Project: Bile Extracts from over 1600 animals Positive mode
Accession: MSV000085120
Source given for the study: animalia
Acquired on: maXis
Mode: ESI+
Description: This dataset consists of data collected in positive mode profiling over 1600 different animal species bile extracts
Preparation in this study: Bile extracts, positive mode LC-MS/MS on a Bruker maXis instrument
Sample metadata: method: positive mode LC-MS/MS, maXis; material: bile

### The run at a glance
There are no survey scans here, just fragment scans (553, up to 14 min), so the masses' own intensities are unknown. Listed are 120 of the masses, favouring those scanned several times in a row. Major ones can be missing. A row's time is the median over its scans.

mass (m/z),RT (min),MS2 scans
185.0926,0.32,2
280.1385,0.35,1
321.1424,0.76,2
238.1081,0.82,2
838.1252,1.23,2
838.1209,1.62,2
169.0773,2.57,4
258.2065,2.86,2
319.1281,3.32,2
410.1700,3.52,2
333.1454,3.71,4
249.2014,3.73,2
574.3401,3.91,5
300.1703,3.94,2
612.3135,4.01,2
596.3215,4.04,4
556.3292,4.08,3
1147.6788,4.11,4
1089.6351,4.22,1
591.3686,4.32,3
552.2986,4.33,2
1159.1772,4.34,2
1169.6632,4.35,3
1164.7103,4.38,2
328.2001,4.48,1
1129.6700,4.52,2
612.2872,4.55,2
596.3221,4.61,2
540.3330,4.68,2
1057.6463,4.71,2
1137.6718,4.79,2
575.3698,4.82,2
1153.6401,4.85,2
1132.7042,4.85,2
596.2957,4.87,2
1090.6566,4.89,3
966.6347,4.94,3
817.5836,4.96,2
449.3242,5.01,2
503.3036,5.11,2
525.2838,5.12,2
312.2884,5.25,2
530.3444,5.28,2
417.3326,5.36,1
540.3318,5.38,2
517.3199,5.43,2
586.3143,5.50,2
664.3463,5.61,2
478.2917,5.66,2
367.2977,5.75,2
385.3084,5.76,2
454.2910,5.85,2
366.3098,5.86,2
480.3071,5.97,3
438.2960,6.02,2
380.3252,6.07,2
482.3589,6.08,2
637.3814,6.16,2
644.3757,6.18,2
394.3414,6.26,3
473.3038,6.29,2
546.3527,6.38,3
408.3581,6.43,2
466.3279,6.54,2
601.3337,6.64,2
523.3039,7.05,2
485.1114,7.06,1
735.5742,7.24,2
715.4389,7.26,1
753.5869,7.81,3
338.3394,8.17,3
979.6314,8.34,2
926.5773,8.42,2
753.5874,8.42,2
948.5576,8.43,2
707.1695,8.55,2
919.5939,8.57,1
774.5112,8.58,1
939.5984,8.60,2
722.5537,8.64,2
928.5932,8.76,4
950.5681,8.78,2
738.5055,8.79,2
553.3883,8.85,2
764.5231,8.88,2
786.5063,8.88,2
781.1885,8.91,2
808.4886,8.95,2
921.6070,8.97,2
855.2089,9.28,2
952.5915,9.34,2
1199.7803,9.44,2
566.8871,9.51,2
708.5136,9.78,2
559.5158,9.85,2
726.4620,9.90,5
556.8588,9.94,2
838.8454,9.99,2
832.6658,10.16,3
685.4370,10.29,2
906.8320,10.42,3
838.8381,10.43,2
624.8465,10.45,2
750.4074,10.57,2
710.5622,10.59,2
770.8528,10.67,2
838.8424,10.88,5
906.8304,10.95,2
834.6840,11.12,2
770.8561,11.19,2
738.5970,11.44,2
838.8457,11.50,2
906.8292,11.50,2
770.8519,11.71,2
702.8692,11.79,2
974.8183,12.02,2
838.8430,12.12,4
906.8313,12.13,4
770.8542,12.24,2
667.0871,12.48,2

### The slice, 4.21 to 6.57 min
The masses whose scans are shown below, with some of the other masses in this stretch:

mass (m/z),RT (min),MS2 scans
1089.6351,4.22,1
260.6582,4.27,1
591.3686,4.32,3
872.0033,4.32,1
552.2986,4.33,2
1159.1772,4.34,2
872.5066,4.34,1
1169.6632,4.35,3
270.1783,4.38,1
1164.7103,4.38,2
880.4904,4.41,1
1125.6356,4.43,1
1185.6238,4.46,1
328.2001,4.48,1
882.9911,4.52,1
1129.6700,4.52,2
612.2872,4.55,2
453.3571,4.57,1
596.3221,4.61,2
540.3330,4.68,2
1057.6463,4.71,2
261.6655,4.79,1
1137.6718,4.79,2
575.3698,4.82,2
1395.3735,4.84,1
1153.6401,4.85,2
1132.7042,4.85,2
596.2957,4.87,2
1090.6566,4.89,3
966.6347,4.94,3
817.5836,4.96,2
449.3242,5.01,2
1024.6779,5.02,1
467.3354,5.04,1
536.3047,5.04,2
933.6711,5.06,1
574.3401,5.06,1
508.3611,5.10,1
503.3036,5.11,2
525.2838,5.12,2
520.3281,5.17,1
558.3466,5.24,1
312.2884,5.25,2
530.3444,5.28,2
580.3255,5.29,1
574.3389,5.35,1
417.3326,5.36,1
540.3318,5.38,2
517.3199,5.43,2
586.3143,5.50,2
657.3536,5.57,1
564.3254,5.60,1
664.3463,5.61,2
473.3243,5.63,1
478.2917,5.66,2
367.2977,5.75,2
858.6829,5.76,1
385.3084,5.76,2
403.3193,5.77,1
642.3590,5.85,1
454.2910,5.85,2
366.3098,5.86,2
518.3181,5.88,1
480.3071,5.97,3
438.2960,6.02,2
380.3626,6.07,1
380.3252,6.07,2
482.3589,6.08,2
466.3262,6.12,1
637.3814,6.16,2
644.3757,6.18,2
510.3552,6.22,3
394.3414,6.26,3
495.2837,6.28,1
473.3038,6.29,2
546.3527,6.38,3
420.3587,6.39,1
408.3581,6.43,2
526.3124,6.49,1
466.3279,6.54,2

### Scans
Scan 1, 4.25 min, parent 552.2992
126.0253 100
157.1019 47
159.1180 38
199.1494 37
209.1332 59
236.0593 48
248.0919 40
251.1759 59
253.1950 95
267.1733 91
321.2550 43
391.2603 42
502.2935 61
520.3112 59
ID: Best ion formula, uncertain: C29H46NO7S+. Class: Steroids and steroid derivatives.
Peak formulas, by exact mass: 157.1019 = C12H13+; 199.1494 = C15H19+; 209.1332 = C16H17+; 236.0593 = C8H14NO5S+; 248.0919 = C13H14NO4+; 253.1950 = C19H25+; 267.1733 = C19H23O+; 321.2550 = C24H33+; 391.2603 = C27H35O2+

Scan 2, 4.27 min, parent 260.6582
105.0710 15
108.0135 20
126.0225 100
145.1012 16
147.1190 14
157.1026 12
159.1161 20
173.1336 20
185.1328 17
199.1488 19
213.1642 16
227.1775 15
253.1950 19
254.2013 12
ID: Not annotated.

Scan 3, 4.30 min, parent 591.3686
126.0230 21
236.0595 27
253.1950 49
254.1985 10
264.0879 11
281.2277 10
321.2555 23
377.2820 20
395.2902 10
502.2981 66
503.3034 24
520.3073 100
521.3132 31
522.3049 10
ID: [M+NH4]+ of C29H51NO8S; best candidate, uncertain: CC(CCC(O)C(C)C(=O)NCCS(=O)(=O)O)C1CCC2C3C(O)CC4CC(O)CCC4(C)C3CC(O)C12C. Class: Steroids and steroid derivatives.
Ranked candidates for C29H51NO8S [M+NH4]+: CC(CCC(O)C(C)C(=O)NCCS(=O)(=O)O)C1CCC2C3C(O)CC4CC(O)CCC4(C)C3CC(O)C12C, p=58%; none of these, p=42%
Peak formulas, by exact mass: 126.0230 = C2H8NO3S+; 236.0595 = C8H14NO5S+; 253.1950 = C19H25+; 502.2981 = C29H44NO4S+; 520.3073 = C29H46NO5S+; 522.3049 = C25H48NO8S+

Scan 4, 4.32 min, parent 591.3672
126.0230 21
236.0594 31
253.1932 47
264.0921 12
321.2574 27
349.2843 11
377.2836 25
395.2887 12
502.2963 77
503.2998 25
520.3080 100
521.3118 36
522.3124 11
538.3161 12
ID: [M+NH4]+ of C29H51NO8S; best candidate, uncertain: CC(CCC(O)C(C)C(=O)NCCS(=O)(=O)O)C1CCC2C3C(O)CC4CC(O)CCC4(C)C3CC(O)C12C. Class: Steroids and steroid derivatives.
Ranked candidates for C29H51NO8S [M+NH4]+: CC(CCC(O)C(C)C(=O)NCCS(=O)(=O)O)C1CCC2C3C(O)CC4CC(O)CCC4(C)C3CC(O)C12C, p=58%; none of these, p=42%
Peak formulas, by exact mass: 126.0230 = C2H8NO3S+; 236.0594 = C8H14NO5S+; 253.1932 = C19H25+; 349.2843 = C21H37N2O2+; 395.2887 = C22H39N2O4+; 502.2963 = C29H44NO4S+; 520.3080 = C29H46NO5S+; 538.3161 = C29H48NO6S+

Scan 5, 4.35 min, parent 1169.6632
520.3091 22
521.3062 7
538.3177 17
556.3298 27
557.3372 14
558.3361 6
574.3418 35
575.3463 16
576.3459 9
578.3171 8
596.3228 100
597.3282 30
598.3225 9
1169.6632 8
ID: Elutes with scan 3, and the two masses fit one molecule, C29H51NO8S, as [M+NH4]+ there and [2M+Na]+ here. So this ion is probably C58H102N2NaO16S2+.

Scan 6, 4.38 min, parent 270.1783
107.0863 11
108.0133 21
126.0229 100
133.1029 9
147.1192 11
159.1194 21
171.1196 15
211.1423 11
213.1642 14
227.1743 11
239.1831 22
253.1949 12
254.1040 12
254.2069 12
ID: Losses from the precursor: HNCO to 227.1743.

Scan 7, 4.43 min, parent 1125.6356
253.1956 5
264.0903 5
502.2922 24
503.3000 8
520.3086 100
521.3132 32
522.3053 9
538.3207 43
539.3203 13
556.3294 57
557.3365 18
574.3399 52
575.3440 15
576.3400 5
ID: Best ion formula, uncertain: C52H100N2NaO18P2+. This ion alone may not settle the call. Much of the strong signal is not assigned to this ion.

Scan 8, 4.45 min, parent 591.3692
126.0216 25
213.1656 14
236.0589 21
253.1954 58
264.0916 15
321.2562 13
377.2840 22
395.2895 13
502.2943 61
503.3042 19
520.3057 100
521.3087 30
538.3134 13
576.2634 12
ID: [M+NH4]+ of C29H51NO8S; best candidate, uncertain: CC(CCC(O)C(C)C(=O)NCCS(=O)(=O)O)C1CCC2C3C(O)CC4CC(O)CCC4(C)C3CC(O)C12C. Class: Steroids and steroid derivatives.
Ranked candidates for C29H51NO8S [M+NH4]+: CC(CCC(O)C(C)C(=O)NCCS(=O)(=O)O)C1CCC2C3C(O)CC4CC(O)CCC4(C)C3CC(O)C12C, p=58%; none of these, p=42%
Peak formulas, by exact mass: 126.0216 = C2H8NO3S+; 213.1656 = C13H25S+; 236.0589 = C8H14NO5S+; 253.1954 = C19H25+; 264.0916 = C10H18NO5S+; 395.2895 = C22H39N2O4+; 503.3042 = C26H47O7S+

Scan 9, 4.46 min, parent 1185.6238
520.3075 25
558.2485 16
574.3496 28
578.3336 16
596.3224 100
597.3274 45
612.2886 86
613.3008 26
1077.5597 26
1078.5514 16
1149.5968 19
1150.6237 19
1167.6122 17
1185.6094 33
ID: Losses from the precursor: H2O to 1167.6122.

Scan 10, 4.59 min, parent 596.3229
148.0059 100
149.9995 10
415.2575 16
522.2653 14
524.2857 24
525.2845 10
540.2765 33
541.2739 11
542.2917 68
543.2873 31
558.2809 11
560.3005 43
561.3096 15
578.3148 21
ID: C29H51NO8S, [M+Na]+: CC(CCC(O)C(C)C(=O)NCCS(=O)(=O)O)C1CCC2C3C(O)CC4CC(O)CCC4(C)C3CC(O)C12C or an isomer (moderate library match).
Peak formulas, by exact mass: 148.0059 = C4H6NO3S+; 578.3148 = C29H49NNaO7S+

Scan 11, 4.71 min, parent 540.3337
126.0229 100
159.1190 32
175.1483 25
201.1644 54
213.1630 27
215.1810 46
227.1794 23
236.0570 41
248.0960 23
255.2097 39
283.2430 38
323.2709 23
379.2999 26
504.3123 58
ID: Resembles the [M+H-2H2O]+ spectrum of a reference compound (CC(CCC(O)C(C)C(=O)NCCS(=O)(=O)O)C1CCC2C3C(O)CC4CC(O)CCC4(C)C3CC(O)C12C, m/z 538.3197); the precursor differs by +H2. Ion formula C29H50NO6S+. The formula is firmer than the structure.
Peak formulas, by exact mass: 126.0229 = C2H8NO3S+; 159.1190 = C9H19S+; 175.1483 = C13H19+; 201.1644 = C15H21+; 213.1630 = C16H21+; 215.1810 = C13H27S+; 227.1794 = C17H23+; 248.0960 = C10H18NO4S+; 255.2097 = C19H27+; 323.2709 = C24H35+; 504.3123 = C29H46NO4S+

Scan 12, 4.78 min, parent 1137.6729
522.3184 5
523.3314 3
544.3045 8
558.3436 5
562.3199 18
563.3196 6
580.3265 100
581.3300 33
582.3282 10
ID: Best ion formula, uncertain: C58H102N2NaO14S2+. Much of the strong signal is not assigned to this ion.

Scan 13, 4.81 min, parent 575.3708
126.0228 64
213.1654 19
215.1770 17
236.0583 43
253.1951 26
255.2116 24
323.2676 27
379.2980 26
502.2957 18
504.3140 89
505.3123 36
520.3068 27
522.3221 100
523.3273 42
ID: C29H55N2O7S+; most likely C29H51NO7S as [M+NH4]+. No structure assigned. Class: Steroids and steroid derivatives.
Ranked candidates for C29H51NO7S [M+NH4]+: CC(CCC(O)C(C)C(=O)NCCS(=O)(=O)O)C1CCC2C3C(O)CC4CC(O)CCC4(C)C3CCC12C (in silico), p=17%; none of these, p=83%
Peak formulas, by exact mass: 126.0228 = C2H8NO3S+; 213.1654 = C13H25S+; 236.0583 = C8H14NO5S+; 253.1951 = C19H25+; 255.2116 = C19H27+; 323.2676 = C19H35N2O2+; 504.3140 = C29H46NO4S+; 505.3123 = C28H45N2O4S+; 522.3221 = C29H48NO5S+

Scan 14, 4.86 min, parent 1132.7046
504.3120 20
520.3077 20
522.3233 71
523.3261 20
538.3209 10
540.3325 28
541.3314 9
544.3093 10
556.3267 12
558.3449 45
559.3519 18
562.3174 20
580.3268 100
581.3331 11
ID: Elutes with scan 13, and together they fit one molecule, C29H51NO7S, as [M+NH4]+ there and [2M+NH4]+ here. The ion is then C58H106N3O14S2+.

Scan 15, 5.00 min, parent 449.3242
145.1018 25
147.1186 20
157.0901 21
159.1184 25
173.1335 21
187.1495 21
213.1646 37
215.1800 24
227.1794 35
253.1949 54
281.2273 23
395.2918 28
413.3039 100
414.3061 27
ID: [M+H-H2O]+ of C27H46O6; probably CC(CCCC(CO)C(=O)O)C1CCC2C3C(O)CC4CC(O)CCC4(C)C3CC(O)C12C or a near isomer. Class: Steroids and steroid derivatives.
Peak formulas, by exact mass: 145.1018 = C11H13+; 173.1335 = C13H17+; 213.1646 = C16H21+; 215.1800 = C16H23+; 227.1794 = C17H23+; 395.2918 = C27H39O2+; 413.3039 = C27H41O3+

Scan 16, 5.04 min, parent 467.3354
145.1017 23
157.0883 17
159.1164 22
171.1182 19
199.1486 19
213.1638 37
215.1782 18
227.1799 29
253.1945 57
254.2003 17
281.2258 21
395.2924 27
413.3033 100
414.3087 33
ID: Appears at about the same time as scan 15, and the two masses fit one molecule, C27H46O6, as [M+H-H2O]+ there and [M+H]+ here. Going by this scan only: Putatively Varanic acid (C27H46O6, [M+H]+): C12C(O)CC3CC(O)CCC3(C)C1CC(O)C1(C)C(C(C)CCC(O)C(C)C(=O)O)CCC21. (Lipids and lipid-like molecules > Steroids and steroid derivatives).
Peak formulas, by exact mass: 145.1017 = C11H13+; 159.1164 = C12H15+; 199.1486 = C15H19+; 213.1638 = C16H21+; 215.1782 = C16H23+; 227.1799 = C17H23+; 253.1945 = C19H25+; 395.2924 = C27H39O2+; 413.3033 = C27H41O3+

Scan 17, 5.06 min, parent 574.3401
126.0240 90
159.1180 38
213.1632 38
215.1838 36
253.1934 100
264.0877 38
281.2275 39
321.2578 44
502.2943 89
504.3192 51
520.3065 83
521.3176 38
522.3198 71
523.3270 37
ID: [M+H]+ of C29H51NO8S; probably CC(CCC(O)C(C)C(=O)NCCS(=O)(=O)O)C1CCC2C3C(O)CC4CC(O)CCC4(C)C3CC(O)C12C or a near isomer. Class: Steroids and steroid derivatives.
Ranked candidates for C29H51NO8S [M+H]+: CC(CCC(O)C(C)C(=O)NCCS(=O)(=O)O)C1CCC2C3C(O)CC4CC(O)CCC4(C)C3CC(O)C12C, p=28%; none of these, p=72%
Peak formulas, by exact mass: 213.1632 = C16H21+; 215.1838 = C13H27S+; 253.1934 = C19H25+; 520.3065 = C29H46NO5S+

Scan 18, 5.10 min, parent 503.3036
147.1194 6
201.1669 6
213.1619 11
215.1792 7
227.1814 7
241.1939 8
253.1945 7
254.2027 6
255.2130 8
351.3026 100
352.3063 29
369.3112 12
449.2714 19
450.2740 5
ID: C26H47O7S+; most likely C26H46O7S as [M+H]+. No structure assigned. Much of the strong signal is not assigned to this ion.

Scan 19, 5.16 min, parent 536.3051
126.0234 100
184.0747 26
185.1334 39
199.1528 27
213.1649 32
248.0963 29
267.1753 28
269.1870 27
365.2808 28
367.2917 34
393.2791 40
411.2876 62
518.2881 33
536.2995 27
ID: Unknown.

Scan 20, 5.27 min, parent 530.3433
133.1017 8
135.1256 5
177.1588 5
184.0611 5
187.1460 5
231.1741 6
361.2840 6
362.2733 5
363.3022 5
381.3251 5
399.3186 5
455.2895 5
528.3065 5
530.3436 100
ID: Best ion formula, uncertain: C29H49NNaO6+. This scan alone may not settle the call.

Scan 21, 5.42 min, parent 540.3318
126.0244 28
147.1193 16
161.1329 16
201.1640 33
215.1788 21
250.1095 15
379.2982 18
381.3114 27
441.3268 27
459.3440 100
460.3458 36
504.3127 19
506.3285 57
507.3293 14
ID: Best ion formula, uncertain: C29H50NO6S+.
Peak formulas, by exact mass: 147.1193 = C8H19S+; 161.1329 = C12H17+; 201.1640 = C15H21+; 215.1788 = C16H23+; 250.1095 = C10H20NO4S+; 379.2982 = C27H39O+; 459.3440 = C29H47O4+; 504.3127 = C29H46NO4S+

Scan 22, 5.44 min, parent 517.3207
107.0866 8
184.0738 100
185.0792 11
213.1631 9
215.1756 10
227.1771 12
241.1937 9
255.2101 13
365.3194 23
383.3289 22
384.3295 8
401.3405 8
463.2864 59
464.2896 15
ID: By mass alone: 107.0866 C8H11+.

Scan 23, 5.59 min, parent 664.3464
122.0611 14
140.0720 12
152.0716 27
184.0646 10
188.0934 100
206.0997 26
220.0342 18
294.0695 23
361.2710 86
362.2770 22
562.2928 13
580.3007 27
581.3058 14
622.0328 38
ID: C31H55NO12P+; most likely C31H54NO12P as [M+H]+. No structure assigned.
Ranked candidates for C31H54NO12P [M+H]+: CCCCCC=CCC=CCC=CCC=CCCCC(=O)OC(CO)COP(=O)(O)OCCNCC1(O)OCC(O)C(O)C1O (in silico), p=13%; CCCCCC=CCC=CCC=CCC=CCCCC(=O)OCC(O)COP(=O)(O)OCCNCC1(O)OCC(O)C(O)C1O (in silico), p=6%; none of these, p=81%
Peak formulas, by exact mass: 122.0611 = C7H8NO+; 152.0716 = C8H10NO2+; 361.2710 = C23H37O3+; 562.2928 = C30H45NO7P+; 580.3007 = C30H47NO8P+; 581.3058 = C27H50O11P+

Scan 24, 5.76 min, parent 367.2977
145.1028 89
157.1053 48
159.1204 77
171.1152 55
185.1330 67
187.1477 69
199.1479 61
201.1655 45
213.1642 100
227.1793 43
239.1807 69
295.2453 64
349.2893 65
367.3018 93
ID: Best ion formula, uncertain: C26H39O+. This ion alone may not settle the call.

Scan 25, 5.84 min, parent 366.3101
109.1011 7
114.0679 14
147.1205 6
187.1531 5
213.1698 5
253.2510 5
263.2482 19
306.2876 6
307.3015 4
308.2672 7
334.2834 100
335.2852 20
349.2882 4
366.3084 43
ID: Best ion formula, uncertain: C21H40N3O2+.
Peak formulas, by exact mass: 109.1011 = C8H13+; 263.2482 = C17H31N2+; 306.2876 = C19H36N3+; 308.2672 = C18H34N3O+; 334.2834 = C20H36N3O+; 366.3084 = C21H40N3O2+ precursor

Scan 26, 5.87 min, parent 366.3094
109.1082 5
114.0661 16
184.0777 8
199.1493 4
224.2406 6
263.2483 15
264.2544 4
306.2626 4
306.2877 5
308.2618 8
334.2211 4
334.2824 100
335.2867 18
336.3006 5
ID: Best ion formula, uncertain: C21H40N3O2+.
Peak formulas, by exact mass: 114.0661 = C4H8N3O+; 263.2483 = C17H31N2+; 306.2877 = C19H36N3+; 334.2824 = C20H36N3O+; 336.3006 = C20H38N3O+

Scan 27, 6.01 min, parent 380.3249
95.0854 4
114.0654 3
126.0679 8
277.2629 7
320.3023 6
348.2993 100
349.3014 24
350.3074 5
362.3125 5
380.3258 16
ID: Best ion formula, uncertain: C22H42N3O2+.
Peak formulas, by exact mass: 95.0854 = C7H11+; 277.2629 = C18H33N2+; 348.2993 = C21H38N3O+; 380.3258 = C22H42N3O2+ precursor

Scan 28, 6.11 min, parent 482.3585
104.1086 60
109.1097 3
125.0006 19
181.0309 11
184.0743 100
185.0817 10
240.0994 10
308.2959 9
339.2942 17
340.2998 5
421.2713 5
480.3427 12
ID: Composition C24H53NO6P+; not identified further. This scan alone may not settle the call.

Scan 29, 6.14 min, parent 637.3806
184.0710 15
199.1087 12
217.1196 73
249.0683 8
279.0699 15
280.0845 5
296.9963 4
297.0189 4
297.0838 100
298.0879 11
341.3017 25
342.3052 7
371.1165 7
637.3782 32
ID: Candidate ion formulas, none certain: C32H53N4O9+ 0.15.

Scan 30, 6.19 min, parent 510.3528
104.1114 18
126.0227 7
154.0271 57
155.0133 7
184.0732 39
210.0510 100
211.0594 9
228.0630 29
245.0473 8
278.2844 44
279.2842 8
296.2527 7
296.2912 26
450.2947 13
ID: C25H53NO7P+; most likely C25H52NO7P as [M+H]+. No structure assigned.
Peak formulas, by exact mass: 154.0271 = C3H9NO4P+; 184.0732 = C5H15NO4P+; 210.0510 = C6H13NO5P+; 228.0630 = C6H15NO6P+; 278.2844 = C19H36N+; 450.2947 = C22H45NO6P+

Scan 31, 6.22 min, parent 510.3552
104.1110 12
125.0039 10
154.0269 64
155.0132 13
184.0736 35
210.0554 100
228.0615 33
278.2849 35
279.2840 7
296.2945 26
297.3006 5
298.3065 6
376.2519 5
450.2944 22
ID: C25H53NO7P+; most likely C25H52NO7P as [M+H]+. No structure assigned.
Peak formulas, by exact mass: 154.0269 = C3H9NO4P+; 184.0736 = C5H15NO4P+; 228.0615 = C6H15NO6P+; 278.2849 = C19H36N+; 296.2945 = C19H38NO+; 450.2944 = C22H45NO6P+

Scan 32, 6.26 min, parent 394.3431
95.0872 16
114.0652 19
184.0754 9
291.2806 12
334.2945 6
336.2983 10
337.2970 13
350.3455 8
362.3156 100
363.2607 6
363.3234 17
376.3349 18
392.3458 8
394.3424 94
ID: Losses from the precursor: H2O to 376.3349, CH4O to 362.3156. Candidate ion formulas, none certain: C23H44N3O2+ 0.81. If right, neutral C23H43N3O2, [M+H]+. If C23H44N3O2+: peaks explained: 376.3349 C23H42N3O+, 362.3156 C22H40N3O+, 336.2983 C20H38N3O+, 291.2806 C19H35N2+, 114.0652 C4H8N3O+.

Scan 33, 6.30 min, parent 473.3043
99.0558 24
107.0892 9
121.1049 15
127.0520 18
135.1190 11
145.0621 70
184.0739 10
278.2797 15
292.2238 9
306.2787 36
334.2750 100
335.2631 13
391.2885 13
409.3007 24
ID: By mass alone: 99.0558 C4H7N2O+.

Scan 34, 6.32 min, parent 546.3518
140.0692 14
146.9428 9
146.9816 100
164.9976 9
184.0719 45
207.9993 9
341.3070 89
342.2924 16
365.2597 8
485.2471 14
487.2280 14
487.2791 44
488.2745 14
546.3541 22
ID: Likely the lipid LPC 18:0 (C26H54NO7P, [M+Na]+).
Peak formulas, by exact mass: 146.9816 = C2H5NaO4P+; 487.2791 = C23H45NaO7P+; 488.2745 = C22H44NNaO7P+; 546.3541 = C26H54NNaO7P+ precursor

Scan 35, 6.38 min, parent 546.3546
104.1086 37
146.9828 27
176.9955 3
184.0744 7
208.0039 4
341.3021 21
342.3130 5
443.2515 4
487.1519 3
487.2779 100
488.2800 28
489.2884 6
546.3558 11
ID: A weak lead: LPC 18:0, C26H54NO7P, [M+Na]+.
Peak formulas, by exact mass: 341.3021 = C21H41O3+; 487.2779 = C23H45NaO7P+; 546.3558 = C26H54NNaO7P+ precursor

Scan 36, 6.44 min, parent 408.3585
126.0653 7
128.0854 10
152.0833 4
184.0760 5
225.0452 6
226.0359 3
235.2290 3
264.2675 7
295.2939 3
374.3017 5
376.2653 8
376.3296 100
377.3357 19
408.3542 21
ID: Best ion formula, uncertain: C24H46N3O2+. This scan alone may not settle the call.
Peak formulas, by exact mass: 126.0653 = C5H8N3O+; 264.2675 = C18H34N+; 376.3296 = C23H42N3O+; 408.3542 = C24H46N3O2+ precursor

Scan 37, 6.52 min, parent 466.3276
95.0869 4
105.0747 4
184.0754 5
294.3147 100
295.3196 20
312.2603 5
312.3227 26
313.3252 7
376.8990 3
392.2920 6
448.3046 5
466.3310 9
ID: Composition C23H49NO6P+; not identified further. This scan alone may not settle the call.
Peak formulas, by exact mass: 294.3147 = C20H40N+; 392.2920 = C20H43NO4P+; 466.3310 = C23H49NO6P+ precursor

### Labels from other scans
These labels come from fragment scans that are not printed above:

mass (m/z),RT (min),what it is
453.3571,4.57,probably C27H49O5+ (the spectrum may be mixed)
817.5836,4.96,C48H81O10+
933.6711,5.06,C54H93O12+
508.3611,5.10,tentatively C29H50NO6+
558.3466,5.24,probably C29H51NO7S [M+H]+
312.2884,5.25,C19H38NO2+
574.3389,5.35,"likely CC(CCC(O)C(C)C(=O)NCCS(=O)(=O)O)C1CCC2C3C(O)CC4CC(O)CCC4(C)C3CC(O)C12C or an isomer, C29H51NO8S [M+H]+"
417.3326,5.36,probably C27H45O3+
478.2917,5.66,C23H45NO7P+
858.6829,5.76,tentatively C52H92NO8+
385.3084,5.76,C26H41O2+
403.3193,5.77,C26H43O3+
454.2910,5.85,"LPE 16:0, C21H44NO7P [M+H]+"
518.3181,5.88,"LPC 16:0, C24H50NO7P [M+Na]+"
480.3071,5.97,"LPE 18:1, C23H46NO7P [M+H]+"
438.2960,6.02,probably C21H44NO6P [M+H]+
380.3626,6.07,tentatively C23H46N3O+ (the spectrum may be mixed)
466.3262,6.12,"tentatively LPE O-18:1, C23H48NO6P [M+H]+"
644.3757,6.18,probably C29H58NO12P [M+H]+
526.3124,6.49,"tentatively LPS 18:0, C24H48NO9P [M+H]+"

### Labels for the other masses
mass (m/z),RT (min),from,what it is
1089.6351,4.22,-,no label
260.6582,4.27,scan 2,no label
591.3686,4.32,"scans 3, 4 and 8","tentatively CC(CCC(O)C(C)C(=O)NCCS(=O)(=O)O)C1CCC2C3C(O)CC4CC(O)CCC4(C)C3CC(O)C12C, C29H51NO8S [M+NH4]+"
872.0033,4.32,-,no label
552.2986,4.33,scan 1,tentatively C29H46NO7S+
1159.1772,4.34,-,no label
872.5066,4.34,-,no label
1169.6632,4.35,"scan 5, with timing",probably [2M+Na]+ of the molecule that gives 591.3686 (C29H51NO8S)
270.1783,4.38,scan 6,no label
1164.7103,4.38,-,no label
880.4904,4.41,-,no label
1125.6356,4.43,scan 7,tentatively C52H100N2NaO18P2+ (the spectrum may be mixed)
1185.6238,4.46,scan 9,no label
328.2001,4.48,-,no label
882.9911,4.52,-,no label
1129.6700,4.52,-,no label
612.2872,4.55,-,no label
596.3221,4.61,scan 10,"tentatively CC(CCC(O)C(C)C(=O)NCCS(=O)(=O)O)C1CCC2C3C(O)CC4CC(O)CCC4(C)C3CC(O)C12C or an isomer, C29H51NO8S [M+Na]+"
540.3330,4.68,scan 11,C29H50NO6S+
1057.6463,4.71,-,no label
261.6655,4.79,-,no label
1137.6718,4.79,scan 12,tentatively C58H102N2NaO14S2+ (the spectrum may be mixed)
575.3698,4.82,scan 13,probably C29H51NO7S [M+NH4]+
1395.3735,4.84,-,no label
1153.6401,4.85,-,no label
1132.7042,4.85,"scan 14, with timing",probably [2M+NH4]+ of the molecule that gives 575.3698 (C29H51NO7S)
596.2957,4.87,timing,probably [M+K]+ of the molecule that gives 575.3698 (C29H51NO7S)
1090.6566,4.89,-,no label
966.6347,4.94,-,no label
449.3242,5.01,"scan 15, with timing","likely CC(CCCC(CO)C(=O)O)C1CCC2C3C(O)CC4CC(O)CCC4(C)C3CC(O)C12C or an isomer, C27H46O6 [M+H-H2O]+, though it may just be [M+H-H2O]+ of the molecule that gives 467.3354 (putatively Varanic acid)"
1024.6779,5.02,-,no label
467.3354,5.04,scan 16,"putatively Varanic acid, C27H46O6 [M+H]+"
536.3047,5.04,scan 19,no label
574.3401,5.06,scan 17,"likely CC(CCC(O)C(C)C(=O)NCCS(=O)(=O)O)C1CCC2C3C(O)CC4CC(O)CCC4(C)C3CC(O)C12C or an isomer, C29H51NO8S [M+H]+"
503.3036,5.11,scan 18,probably C26H46O7S [M+H]+ (the spectrum may be mixed)
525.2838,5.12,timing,probably [M+Na]+ of the molecule that gives 503.3036 (C26H46O7S)
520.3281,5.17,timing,probably [M+NH4]+ of the molecule that gives 503.3036 (C26H46O7S)
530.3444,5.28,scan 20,tentatively C29H49NNaO6+
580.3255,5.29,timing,probably [M+Na]+ of the molecule that gives 558.3466 (C29H51NO7S)
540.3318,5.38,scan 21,tentatively C29H50NO6S+
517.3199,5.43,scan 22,no label
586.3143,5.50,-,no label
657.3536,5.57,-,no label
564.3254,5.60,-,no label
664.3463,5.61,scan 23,probably C31H54NO12P [M+H]+
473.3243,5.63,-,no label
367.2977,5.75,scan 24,tentatively C26H39O+
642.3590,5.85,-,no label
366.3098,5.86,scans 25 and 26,tentatively C21H40N3O2+
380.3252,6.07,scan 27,tentatively C22H42N3O2+
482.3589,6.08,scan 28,probably C24H53NO6P+
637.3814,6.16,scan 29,no label
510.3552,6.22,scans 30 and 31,probably C25H52NO7P [M+H]+
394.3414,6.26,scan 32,no label
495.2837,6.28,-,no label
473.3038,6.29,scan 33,no label
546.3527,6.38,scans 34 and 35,"likely LPC 18:0, C26H54NO7P [M+Na]+"
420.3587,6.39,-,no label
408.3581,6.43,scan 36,tentatively C24H46N3O2+
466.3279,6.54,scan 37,probably C23H49NO6P+

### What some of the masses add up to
- At 4.32 min, 2 masses probably come from one molecule, tentatively CC(CCC(O)C(C)C(=O)NCCS(=O)(=O)O)C1CCC2C3C(O)CC4CC(O)CCC4(C)C3CC(O)C12C (C29H51NO8S): 591.3686 [M+NH4]+ and 1169.6632 [2M+Na]+.
- At 4.82 min, 3 masses probably come from one molecule, C29H51NO7S: 575.3698 [M+NH4]+, 596.2957 [M+K]+ and 1132.7042 [2M+NH4]+.
- At 5.11 min, 3 masses probably come from one molecule, C26H46O7S: 503.3036 [M+H]+, 525.2838 [M+Na]+ and 520.3281 [M+NH4]+.
- At 5.24 min, 2 masses probably come from one molecule, C29H51NO7S: 558.3466 [M+H]+ and 580.3255 [M+Na]+.